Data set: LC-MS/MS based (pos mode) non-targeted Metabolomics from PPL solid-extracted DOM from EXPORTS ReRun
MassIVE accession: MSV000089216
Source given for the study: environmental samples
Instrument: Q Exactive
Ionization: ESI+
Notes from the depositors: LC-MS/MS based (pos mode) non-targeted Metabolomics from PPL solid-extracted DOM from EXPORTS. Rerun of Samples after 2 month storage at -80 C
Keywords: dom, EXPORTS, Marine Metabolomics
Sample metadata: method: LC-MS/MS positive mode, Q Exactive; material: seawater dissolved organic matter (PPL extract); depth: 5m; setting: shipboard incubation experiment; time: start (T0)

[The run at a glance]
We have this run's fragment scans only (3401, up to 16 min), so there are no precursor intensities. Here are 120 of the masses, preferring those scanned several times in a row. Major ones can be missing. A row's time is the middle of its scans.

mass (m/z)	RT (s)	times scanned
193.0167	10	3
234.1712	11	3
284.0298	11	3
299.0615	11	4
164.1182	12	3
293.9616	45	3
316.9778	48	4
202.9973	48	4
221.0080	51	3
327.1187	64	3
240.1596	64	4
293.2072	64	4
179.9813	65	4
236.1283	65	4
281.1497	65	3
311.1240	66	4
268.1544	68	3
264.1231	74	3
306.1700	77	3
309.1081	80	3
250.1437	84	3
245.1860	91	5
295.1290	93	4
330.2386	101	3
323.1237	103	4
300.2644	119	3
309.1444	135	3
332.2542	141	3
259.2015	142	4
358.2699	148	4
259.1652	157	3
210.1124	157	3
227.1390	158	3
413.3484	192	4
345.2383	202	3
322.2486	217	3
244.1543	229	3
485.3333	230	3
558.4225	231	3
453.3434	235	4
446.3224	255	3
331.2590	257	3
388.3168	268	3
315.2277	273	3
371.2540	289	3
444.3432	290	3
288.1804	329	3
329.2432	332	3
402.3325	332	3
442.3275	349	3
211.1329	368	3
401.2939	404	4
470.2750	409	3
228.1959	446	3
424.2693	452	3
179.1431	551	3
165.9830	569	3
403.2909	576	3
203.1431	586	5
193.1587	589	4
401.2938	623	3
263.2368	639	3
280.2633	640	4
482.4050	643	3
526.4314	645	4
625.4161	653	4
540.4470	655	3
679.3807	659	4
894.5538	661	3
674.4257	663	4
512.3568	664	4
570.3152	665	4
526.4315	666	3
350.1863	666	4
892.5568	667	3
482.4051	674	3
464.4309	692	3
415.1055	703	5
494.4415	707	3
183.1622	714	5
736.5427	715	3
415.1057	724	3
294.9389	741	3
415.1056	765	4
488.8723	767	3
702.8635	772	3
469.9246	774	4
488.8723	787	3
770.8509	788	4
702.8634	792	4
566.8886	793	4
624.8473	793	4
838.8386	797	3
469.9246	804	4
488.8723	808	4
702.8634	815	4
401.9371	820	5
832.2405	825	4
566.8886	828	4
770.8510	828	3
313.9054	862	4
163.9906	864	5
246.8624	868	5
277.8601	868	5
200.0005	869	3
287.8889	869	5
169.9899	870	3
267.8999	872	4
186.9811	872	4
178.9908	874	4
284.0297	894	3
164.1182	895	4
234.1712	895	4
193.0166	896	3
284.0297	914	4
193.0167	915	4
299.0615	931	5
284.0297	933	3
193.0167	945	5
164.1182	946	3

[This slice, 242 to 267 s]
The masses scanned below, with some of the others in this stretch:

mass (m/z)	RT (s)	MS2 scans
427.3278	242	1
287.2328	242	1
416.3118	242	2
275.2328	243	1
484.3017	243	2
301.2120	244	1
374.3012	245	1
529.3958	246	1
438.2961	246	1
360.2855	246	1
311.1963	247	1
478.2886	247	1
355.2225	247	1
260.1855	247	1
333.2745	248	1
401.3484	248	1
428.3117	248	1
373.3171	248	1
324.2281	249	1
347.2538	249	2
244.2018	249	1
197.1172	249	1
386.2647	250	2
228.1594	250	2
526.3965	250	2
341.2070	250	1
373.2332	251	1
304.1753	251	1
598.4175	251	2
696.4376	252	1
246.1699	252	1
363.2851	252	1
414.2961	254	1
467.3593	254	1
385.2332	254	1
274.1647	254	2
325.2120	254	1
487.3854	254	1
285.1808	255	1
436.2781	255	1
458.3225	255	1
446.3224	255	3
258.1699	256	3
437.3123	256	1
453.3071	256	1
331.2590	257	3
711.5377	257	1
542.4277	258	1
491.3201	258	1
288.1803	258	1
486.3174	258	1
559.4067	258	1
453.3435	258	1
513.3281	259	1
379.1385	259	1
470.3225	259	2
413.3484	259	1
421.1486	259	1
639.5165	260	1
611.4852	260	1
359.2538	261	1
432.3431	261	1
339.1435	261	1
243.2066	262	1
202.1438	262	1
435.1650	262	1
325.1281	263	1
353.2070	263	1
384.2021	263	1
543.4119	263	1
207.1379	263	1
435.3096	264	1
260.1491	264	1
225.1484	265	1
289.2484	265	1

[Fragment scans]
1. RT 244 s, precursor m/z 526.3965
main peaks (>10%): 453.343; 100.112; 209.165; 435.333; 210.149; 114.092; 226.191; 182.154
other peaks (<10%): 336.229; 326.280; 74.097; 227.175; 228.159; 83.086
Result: Best ion formula, uncertain: C27H52N5O5+. A better scan would help confirm this.
Peaks: 74.097: C4H12N+ | 83.086: C6H11+ | 100.112: C6H14N+ | 114.092: C6H12NO+ | 182.154: C11H20NO+ | 209.165: C12H21N2O+ | 210.149: C12H20NO2+ | 226.191: C12H24N3O+ | 326.280: C18H36N3O2+ | 336.229: C18H30N3O3+ | 453.343: C24H45N4O4+
Ranked candidates for C27H51N5O5 [M+H]+: 0.12 CCC(=O)NCCCCCC(=O)NCCCCCC(=O)NCCCCCC(=O)NCCCCCC(N)=O (in silico) | 0.88 none of these

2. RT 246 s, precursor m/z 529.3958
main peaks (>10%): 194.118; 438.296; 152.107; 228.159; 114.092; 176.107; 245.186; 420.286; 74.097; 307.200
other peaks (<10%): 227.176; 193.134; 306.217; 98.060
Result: Fragments with one fitting formula: 152.107 C9H14NO+, 114.092 C6H12NO+, 98.060 C5H8NO+, 74.097 C4H12N+. Formula: undetermined. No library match.

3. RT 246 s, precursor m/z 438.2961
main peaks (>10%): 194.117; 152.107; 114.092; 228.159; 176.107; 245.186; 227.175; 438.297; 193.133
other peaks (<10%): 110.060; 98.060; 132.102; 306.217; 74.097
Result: Ion C23H40N3O5+, likely [M+H]+ of C23H39N3O5; structure open.
Peaks: 74.097: C4H12N+ | 98.060: C5H8NO+ | 110.060: C6H8NO+ | 114.092: C6H12NO+ | 132.102: C6H14NO2+ | 152.107: C9H14NO+ | 176.107: C11H14NO+ | 193.133: C11H17N2O+ | 194.117: C11H16NO2+ | 227.175: C12H23N2O2+ | 228.159: C12H22NO3+ | 245.186: C12H25N2O3+ | 438.297: C23H40N3O5+ precursor

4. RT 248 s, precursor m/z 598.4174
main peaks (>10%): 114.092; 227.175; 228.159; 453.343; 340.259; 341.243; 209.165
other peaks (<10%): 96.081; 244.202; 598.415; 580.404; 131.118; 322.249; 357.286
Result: Ion C30H56N5O7+, likely [M+H]+ of C30H55N5O7; structure open. Likely class: Fatty Acyls.
Peaks: 96.081: C6H10N+ | 114.092: C6H12NO+ | 131.118: C6H15N2O+ | 209.165: C12H21N2O+ | 227.175: C12H23N2O2+ | 228.159: C12H22NO3+ | 244.202: C12H26N3O2+ | 322.249: C18H32N3O2+ | 341.243: C16H31N5O3+• | 357.286: C18H37N4O3+ | 598.415: C30H56N5O7+ precursor
Ranked candidates for C30H55N5O7 [M+H]+: 0.10 NC(=O)CCCCCNC(=O)CCCCCNC(=O)CCCCCNC(=O)CCCCCNC(=O)CCCCC(=O)O (in silico) | 0.90 none of these

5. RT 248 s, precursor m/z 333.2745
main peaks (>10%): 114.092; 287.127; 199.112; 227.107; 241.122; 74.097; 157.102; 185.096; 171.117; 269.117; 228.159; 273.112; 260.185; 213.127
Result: Fragments with one fitting formula: 114.092 C6H12NO+, 74.097 C4H12N+. Formula: undetermined. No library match.

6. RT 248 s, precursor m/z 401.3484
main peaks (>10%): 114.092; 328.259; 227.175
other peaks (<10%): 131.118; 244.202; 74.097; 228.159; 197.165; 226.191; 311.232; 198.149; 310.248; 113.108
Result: Fragments with one fitting formula: 131.118 C6H15N2O+, 114.092 C6H12NO+, 74.097 C4H12N+. Formula candidates: C21H45N4O3+, score 0.14. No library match.

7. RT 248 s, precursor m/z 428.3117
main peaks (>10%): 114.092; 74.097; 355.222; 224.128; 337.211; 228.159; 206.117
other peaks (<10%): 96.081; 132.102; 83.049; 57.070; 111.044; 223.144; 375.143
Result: Best ion formula, uncertain: C22H42N3O5+.
Peaks: 57.070: C4H9+ | 74.097: C4H12N+ | 83.049: C5H7O+ | 96.081: C6H10N+ | 111.044: C6H7O2+ | 114.092: C6H12NO+ | 132.102: C6H14NO2+ | 206.117: C12H16NO2+ | 223.144: C12H19N2O2+ | 224.128: C12H18NO3+ | 228.159: C12H22NO3+

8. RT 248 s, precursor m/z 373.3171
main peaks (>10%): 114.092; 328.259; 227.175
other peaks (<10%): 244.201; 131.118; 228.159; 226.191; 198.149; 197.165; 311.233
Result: Precursor loses C2H7N to 328.259. Fragments with one fitting formula: 131.118 C6H15N2O+, 114.092 C6H12NO+. Formula candidates: C19H41N4O3+, score 0.18. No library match.

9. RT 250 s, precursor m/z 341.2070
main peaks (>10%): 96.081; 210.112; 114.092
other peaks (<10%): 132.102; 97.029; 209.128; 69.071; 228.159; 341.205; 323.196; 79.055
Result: Ion C17H29N2O5+, likely [M+H]+ of C17H28N2O5; structure open.
Peaks: 69.071: C5H9+ | 96.081: C6H10N+ | 97.029: C5H5O2+ | 114.092: C6H12NO+ | 132.102: C6H14NO2+ | 209.128: C11H17N2O2+ | 210.112: C11H16NO3+ | 341.205: C17H29N2O5+ precursor
Ranked candidates for C17H28N2O5 [M+H]+: 0.17 CC(=O)C=CC(=O)NCCCCCC(=O)NCCCCCC(=O)O (in silico) | 0.83 none of these

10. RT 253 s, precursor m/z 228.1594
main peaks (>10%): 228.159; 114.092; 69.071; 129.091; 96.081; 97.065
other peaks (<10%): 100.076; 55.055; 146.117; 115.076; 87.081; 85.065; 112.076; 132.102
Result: Ion formula C12H22NO3+; adduct and structure open.
Peaks: 55.055: C4H7+ | 69.071: C5H9+ | 85.065: C5H9O+ | 87.081: C5H11O+ | 96.081: C6H10N+ | 97.065: C6H9O+ | 100.076: C5H10NO+ | 112.076: C6H10NO+ | 114.092: C6H12NO+ | 115.076: C6H11O2+ | 129.091: C7H13O2+ | 146.117: C7H16NO2+ | 228.159: C12H22NO3+ precursor

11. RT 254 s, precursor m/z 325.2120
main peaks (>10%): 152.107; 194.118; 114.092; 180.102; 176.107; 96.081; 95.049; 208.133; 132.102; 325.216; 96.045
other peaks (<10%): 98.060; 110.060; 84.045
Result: Ion C17H29N2O4+, likely [M+H]+ of C17H28N2O4; structure open.
Peaks: 84.045: C4H6NO+ | 95.049: C6H7O+ | 96.045: C5H6NO+ | 96.081: C6H10N+ | 98.060: C5H8NO+ | 110.060: C6H8NO+ | 114.092: C6H12NO+ | 132.102: C6H14NO2+ | 152.107: C9H14NO+ | 176.107: C11H14NO+ | 180.102: C10H14NO2+ | 194.118: C11H16NO2+ | 208.133: C12H18NO2+ | 325.216: C17H29N2O4+ precursor
Ranked candidates for C17H28N2O4 [M+H]+: 0.10 C#CCCC(=O)NCCCCCC(=O)NCCCCCC(=O)O (in silico) | 0.90 none of these

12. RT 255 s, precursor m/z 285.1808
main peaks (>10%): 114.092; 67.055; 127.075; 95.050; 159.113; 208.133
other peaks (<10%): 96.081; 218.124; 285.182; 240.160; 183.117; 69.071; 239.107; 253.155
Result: Ion C14H25N2O4+, likely [M+H]+ of C14H24N2O4; structure open.
Peaks: 67.055: C5H7+ | 95.050: C6H7O+ | 96.081: C6H10N+ | 114.092: C6H12NO+ | 127.075: C7H11O2+ | 159.113: C7H15N2O2+ | 208.133: C12H18NO2+ | 240.160: C13H22NO3+ | 285.182: C14H25N2O4+ precursor

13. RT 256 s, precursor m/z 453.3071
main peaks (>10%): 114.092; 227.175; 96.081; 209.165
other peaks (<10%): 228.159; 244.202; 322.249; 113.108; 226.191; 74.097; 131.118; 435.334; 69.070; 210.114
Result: Best ion formula, uncertain: C23H41N4O5+.
Peaks: 74.097: C4H12N+ | 96.081: C6H10N+ | 113.108: C6H13N2+ | 114.092: C6H12NO+ | 131.118: C6H15N2O+ | 209.165: C12H21N2O+ | 226.191: C12H24N3O+ | 228.159: C12H22NO3+ | 244.202: C12H26N3O2+ | 322.249: C18H32N3O2+
Ranked candidates for C23H40N4O5 [M+H]+: 0.11 CC1CC(=O)N(CCCCCC(=O)NCCCCCC(=O)NCCCCCC(N)=O)C1=O (in silico) | 0.89 none of these

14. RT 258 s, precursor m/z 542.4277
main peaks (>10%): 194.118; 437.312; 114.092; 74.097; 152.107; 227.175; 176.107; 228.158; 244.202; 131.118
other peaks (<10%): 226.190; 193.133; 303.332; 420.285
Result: Fragments with one fitting formula: 152.107 C9H14NO+, 131.118 C6H15N2O+, 114.092 C6H12NO+, 74.097 C4H12N+. Formula candidates: C28H56N5O5+, score 0.09. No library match.

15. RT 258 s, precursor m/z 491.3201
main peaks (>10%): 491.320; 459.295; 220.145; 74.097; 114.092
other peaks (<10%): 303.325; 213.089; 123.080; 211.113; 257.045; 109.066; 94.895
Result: Precursor loses CH4O to 459.295. Fragments with one fitting formula: 123.080 C8H11O+, 114.092 C6H12NO+, 74.097 C4H12N+. Formula candidates: C24H44N4NaO5+, score 0.08. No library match.

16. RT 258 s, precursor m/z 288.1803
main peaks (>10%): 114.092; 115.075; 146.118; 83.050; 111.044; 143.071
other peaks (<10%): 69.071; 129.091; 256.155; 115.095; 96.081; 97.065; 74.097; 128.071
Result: Ion C14H26NO5+, likely [M+H]+ of C14H25NO5; structure open. Likely class: Fatty Acyls.
Peaks: 69.071: C5H9+ | 83.050: C5H7O+ | 96.081: C6H10N+ | 111.044: C6H7O2+ | 114.092: C6H12NO+ | 115.075: C6H11O2+ | 129.091: C7H13O2+ | 143.071: C7H11O3+ | 146.118: C7H16NO2+ | 256.155: C13H22NO4+

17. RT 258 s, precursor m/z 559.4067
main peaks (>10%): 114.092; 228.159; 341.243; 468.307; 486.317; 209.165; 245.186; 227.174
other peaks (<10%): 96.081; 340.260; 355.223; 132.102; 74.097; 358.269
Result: Ion C28H55N4O7+, likely [M+NH4]+ of C28H51N3O7; structure open.
Peaks: 74.097: C4H12N+ | 96.081: C6H10N+ | 114.092: C6H12NO+ | 132.102: C6H14NO2+ | 209.165: C12H21N2O+ | 228.159: C12H22NO3+ | 245.186: C12H25N2O3+ | 340.260: C18H34N3O3+ | 341.243: C18H33N2O4+ | 355.223: C18H31N2O5+

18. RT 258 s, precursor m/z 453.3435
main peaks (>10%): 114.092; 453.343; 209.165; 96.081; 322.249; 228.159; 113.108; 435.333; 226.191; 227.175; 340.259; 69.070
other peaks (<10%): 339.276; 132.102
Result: Ion formula C24H45N4O4+; adduct and structure open. Likely class: Lactams.
Peaks: 69.070: C5H9+ | 96.081: C6H10N+ | 113.108: C6H13N2+ | 114.092: C6H12NO+ | 209.165: C12H21N2O+ | 226.191: C12H24N3O+ | 227.175: C12H23N2O2+ | 228.159: C12H22NO3+ | 435.333: C24H43N4O3+ | 453.343: C24H45N4O4+ precursor

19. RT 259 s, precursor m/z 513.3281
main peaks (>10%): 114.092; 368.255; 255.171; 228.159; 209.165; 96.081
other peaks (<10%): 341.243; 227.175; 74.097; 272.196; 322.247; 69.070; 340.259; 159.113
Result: Best ion formula, uncertain: C25H45N4O7+. Another ion of the same compound would help confirm this.
Peaks: 69.070: C5H9+ | 74.097: C4H12N+ | 96.081: C6H10N+ | 114.092: C6H12NO+ | 209.165: C12H21N2O+ | 227.175: C12H23N2O2+ | 228.159: C12H22NO3+ | 255.171: C13H23N2O3+ | 341.243: C18H33N2O4+ | 368.255: C19H34N3O4+

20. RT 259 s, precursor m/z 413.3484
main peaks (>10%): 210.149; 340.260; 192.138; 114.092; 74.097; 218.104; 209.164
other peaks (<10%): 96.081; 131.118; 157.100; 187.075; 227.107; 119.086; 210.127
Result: Fragments with one fitting formula: 119.086 C9H11+, 114.092 C6H12NO+, 96.081 C6H10N+, 74.097 C4H12N+. Formula: undetermined. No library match.

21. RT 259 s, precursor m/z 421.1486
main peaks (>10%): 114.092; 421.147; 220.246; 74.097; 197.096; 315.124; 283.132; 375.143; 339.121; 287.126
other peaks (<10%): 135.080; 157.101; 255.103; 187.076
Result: Precursor loses CH2O2 to 375.143. Fragments with one fitting formula: 157.101 C12H13+, 135.080 C9H11O+, 114.092 C6H12NO+, 74.097 C4H12N+. Formula: undetermined. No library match.

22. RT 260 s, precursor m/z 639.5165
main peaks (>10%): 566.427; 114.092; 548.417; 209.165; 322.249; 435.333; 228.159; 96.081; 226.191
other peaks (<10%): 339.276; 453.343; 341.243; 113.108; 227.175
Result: Fragments with one fitting formula: 114.092 C6H12NO+, 113.108 C6H13N2+, 96.081 C6H10N+. Formula: undetermined. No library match.

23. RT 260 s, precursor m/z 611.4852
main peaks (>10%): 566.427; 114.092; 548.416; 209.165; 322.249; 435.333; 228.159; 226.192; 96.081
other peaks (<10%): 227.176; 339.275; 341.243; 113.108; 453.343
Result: Fragments with one fitting formula: 114.092 C6H12NO+, 113.108 C6H13N2+, 96.081 C6H10N+. Formula: undetermined. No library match.

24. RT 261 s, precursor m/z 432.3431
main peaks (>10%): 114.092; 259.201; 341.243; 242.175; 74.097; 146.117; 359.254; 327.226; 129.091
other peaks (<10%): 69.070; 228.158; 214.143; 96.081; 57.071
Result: Fragments with one fitting formula: 146.117 C7H16NO2+, 129.091 C7H13O2+, 114.092 C6H12NO+, 96.081 C6H10N+, 74.097 C4H12N+, 69.070 C5H9+, 57.071 C4H9+. Formula candidates: C22H46N3O5+, score 0.46. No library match.

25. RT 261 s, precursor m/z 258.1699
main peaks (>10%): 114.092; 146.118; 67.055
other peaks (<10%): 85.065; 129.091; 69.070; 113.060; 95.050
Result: Ion formula C13H24NO4+; adduct and structure open.
Peaks: 67.055: C5H7+ | 85.065: C5H9O+ | 114.092: C6H12NO+ | 146.118: C7H16NO2+

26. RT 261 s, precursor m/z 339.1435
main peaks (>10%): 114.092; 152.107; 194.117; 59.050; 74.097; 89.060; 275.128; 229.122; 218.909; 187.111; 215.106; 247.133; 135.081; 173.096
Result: Ion C17H23O7+, likely [M+H]+ of C17H22O7; structure open.
Peaks: 59.050: C3H7O+ | 89.060: C4H9O2+ | 135.081: C9H11O+ | 173.096: C12H13O+ | 229.122: C15H17O2+ | 247.133: C15H19O3+ | 275.128: C16H19O4+

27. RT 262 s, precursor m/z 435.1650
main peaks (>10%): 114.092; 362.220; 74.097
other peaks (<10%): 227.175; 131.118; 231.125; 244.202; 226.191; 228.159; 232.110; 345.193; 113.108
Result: Best ion formula, uncertain: C22H27O9+. A better scan would help confirm this. Some main peaks are unassigned, so the spectrum may be mixed.

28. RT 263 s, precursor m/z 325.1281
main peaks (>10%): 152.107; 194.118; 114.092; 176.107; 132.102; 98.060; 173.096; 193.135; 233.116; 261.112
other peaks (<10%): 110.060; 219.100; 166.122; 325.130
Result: Ion formula C16H21O7+; adduct and structure open. A better scan would help confirm this. Some main peaks are unassigned, so the spectrum may be mixed.

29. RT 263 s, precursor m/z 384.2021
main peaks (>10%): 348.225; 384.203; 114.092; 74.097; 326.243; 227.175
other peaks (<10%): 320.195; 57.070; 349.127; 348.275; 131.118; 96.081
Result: Best ion formula, uncertain: C19H30NO7+. A better scan would help confirm this. Some main peaks are unassigned, so the spectrum may be mixed.

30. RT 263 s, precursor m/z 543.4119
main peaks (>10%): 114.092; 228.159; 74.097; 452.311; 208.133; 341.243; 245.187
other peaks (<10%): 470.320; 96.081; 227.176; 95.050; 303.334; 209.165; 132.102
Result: Fragments with one fitting formula: 114.092 C6H12NO+, 96.081 C6H10N+, 95.050 C6H7O+, 74.097 C4H12N+. Formula candidates: C28H55N4O6+, score 0.19. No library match.

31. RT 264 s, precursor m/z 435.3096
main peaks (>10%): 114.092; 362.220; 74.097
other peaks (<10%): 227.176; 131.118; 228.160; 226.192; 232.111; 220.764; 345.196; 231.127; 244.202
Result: Fragments with one fitting formula: 131.118 C6H15N2O+, 114.092 C6H12NO+, 74.097 C4H12N+. Formula: undetermined. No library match.

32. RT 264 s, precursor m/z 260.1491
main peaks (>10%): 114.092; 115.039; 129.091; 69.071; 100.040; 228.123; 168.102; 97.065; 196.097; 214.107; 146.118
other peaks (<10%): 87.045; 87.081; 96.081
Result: Ion formula C12H22NO5+; adduct and structure open.
Peaks: 69.071: C5H9+ | 87.045: C4H7O2+ | 87.081: C5H11O+ | 96.081: C6H10N+ | 97.065: C6H9O+ | 100.040: C4H6NO2+ | 114.092: C6H12NO+ | 115.039: C5H7O3+ | 129.091: C7H13O2+ | 146.118: C7H16NO2+ | 168.102: C9H14NO2+ | 196.097: C10H14NO3+ | 214.107: C10H16NO4+ | 228.123: C11H18NO4+

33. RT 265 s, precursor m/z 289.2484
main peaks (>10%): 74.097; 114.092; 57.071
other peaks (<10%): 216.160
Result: Formula candidates: C15H33N2O3+, score 0.76. The first would be C15H32N2O3 as [M+H]+. Under C15H33N2O3+: fragments: 114.092 C6H12NO+, 74.097 C4H12N+, 57.071 C4H9+. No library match.

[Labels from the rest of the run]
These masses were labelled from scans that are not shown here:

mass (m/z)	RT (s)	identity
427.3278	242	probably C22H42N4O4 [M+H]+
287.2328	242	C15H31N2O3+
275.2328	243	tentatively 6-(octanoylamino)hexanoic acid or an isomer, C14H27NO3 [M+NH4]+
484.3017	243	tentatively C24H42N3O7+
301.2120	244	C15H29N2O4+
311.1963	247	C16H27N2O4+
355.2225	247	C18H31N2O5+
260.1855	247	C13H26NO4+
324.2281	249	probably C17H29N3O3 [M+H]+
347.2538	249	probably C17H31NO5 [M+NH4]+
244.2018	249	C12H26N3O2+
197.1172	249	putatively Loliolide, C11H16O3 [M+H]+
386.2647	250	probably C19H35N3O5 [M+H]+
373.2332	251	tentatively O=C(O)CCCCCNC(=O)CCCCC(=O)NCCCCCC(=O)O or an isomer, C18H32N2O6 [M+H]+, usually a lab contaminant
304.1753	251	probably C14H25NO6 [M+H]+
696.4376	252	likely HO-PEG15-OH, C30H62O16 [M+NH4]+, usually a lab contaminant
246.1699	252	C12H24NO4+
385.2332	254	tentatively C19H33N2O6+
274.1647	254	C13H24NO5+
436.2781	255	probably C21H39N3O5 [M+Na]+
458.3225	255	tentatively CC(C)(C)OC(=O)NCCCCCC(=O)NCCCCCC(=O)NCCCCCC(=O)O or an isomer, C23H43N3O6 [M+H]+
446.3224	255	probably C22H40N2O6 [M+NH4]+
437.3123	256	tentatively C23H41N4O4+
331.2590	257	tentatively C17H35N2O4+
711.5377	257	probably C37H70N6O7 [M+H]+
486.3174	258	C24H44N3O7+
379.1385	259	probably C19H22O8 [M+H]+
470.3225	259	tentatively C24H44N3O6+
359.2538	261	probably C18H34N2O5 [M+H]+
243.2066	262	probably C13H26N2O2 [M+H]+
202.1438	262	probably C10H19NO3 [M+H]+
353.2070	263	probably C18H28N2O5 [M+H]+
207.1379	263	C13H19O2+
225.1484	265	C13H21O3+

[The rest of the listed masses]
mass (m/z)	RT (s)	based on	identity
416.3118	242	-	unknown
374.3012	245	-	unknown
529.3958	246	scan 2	unknown
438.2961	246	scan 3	probably C23H39N3O5 [M+H]+
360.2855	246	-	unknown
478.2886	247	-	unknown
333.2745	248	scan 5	unknown
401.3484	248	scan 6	unknown
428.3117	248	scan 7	tentatively C22H42N3O5+
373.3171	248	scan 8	unknown
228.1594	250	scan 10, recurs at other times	C12H22NO3+ (perhaps background, or a peak's tail)
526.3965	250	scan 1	tentatively C27H52N5O5+
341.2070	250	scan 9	probably C17H28N2O5 [M+H]+
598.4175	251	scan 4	probably C30H55N5O7 [M+H]+
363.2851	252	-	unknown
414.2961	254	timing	probably [M+H]+ of the molecule that gives 436.2781 (C21H39N3O5)
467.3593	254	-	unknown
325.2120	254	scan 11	probably C17H28N2O4 [M+H]+
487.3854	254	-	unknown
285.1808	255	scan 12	probably C14H24N2O4 [M+H]+
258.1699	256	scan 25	C13H24NO4+
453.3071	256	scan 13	tentatively C23H41N4O5+
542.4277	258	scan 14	unknown
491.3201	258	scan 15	unknown
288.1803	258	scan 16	probably C14H25NO5 [M+H]+
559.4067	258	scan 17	probably C28H51N3O7 [M+NH4]+
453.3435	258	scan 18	C24H45N4O4+
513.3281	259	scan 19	tentatively C25H45N4O7+
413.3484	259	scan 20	unknown
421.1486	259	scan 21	unknown
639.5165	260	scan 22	unknown
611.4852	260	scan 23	unknown
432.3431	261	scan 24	unknown
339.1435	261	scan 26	probably C17H22O7 [M+H]+
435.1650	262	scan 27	tentatively C22H27O9+ (the spectrum may be mixed)
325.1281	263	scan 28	probably C16H21O7+ (the spectrum may be mixed)
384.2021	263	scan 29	tentatively C19H30NO7+ (the spectrum may be mixed)
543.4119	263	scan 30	unknown
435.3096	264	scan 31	unknown
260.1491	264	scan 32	C12H22NO5+
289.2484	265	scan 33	unknown

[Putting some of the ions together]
- At 255 s, 2 masses probably come from one molecule, C21H39N3O5: 436.2781 [M+Na]+ and 414.2961 [M+H]+.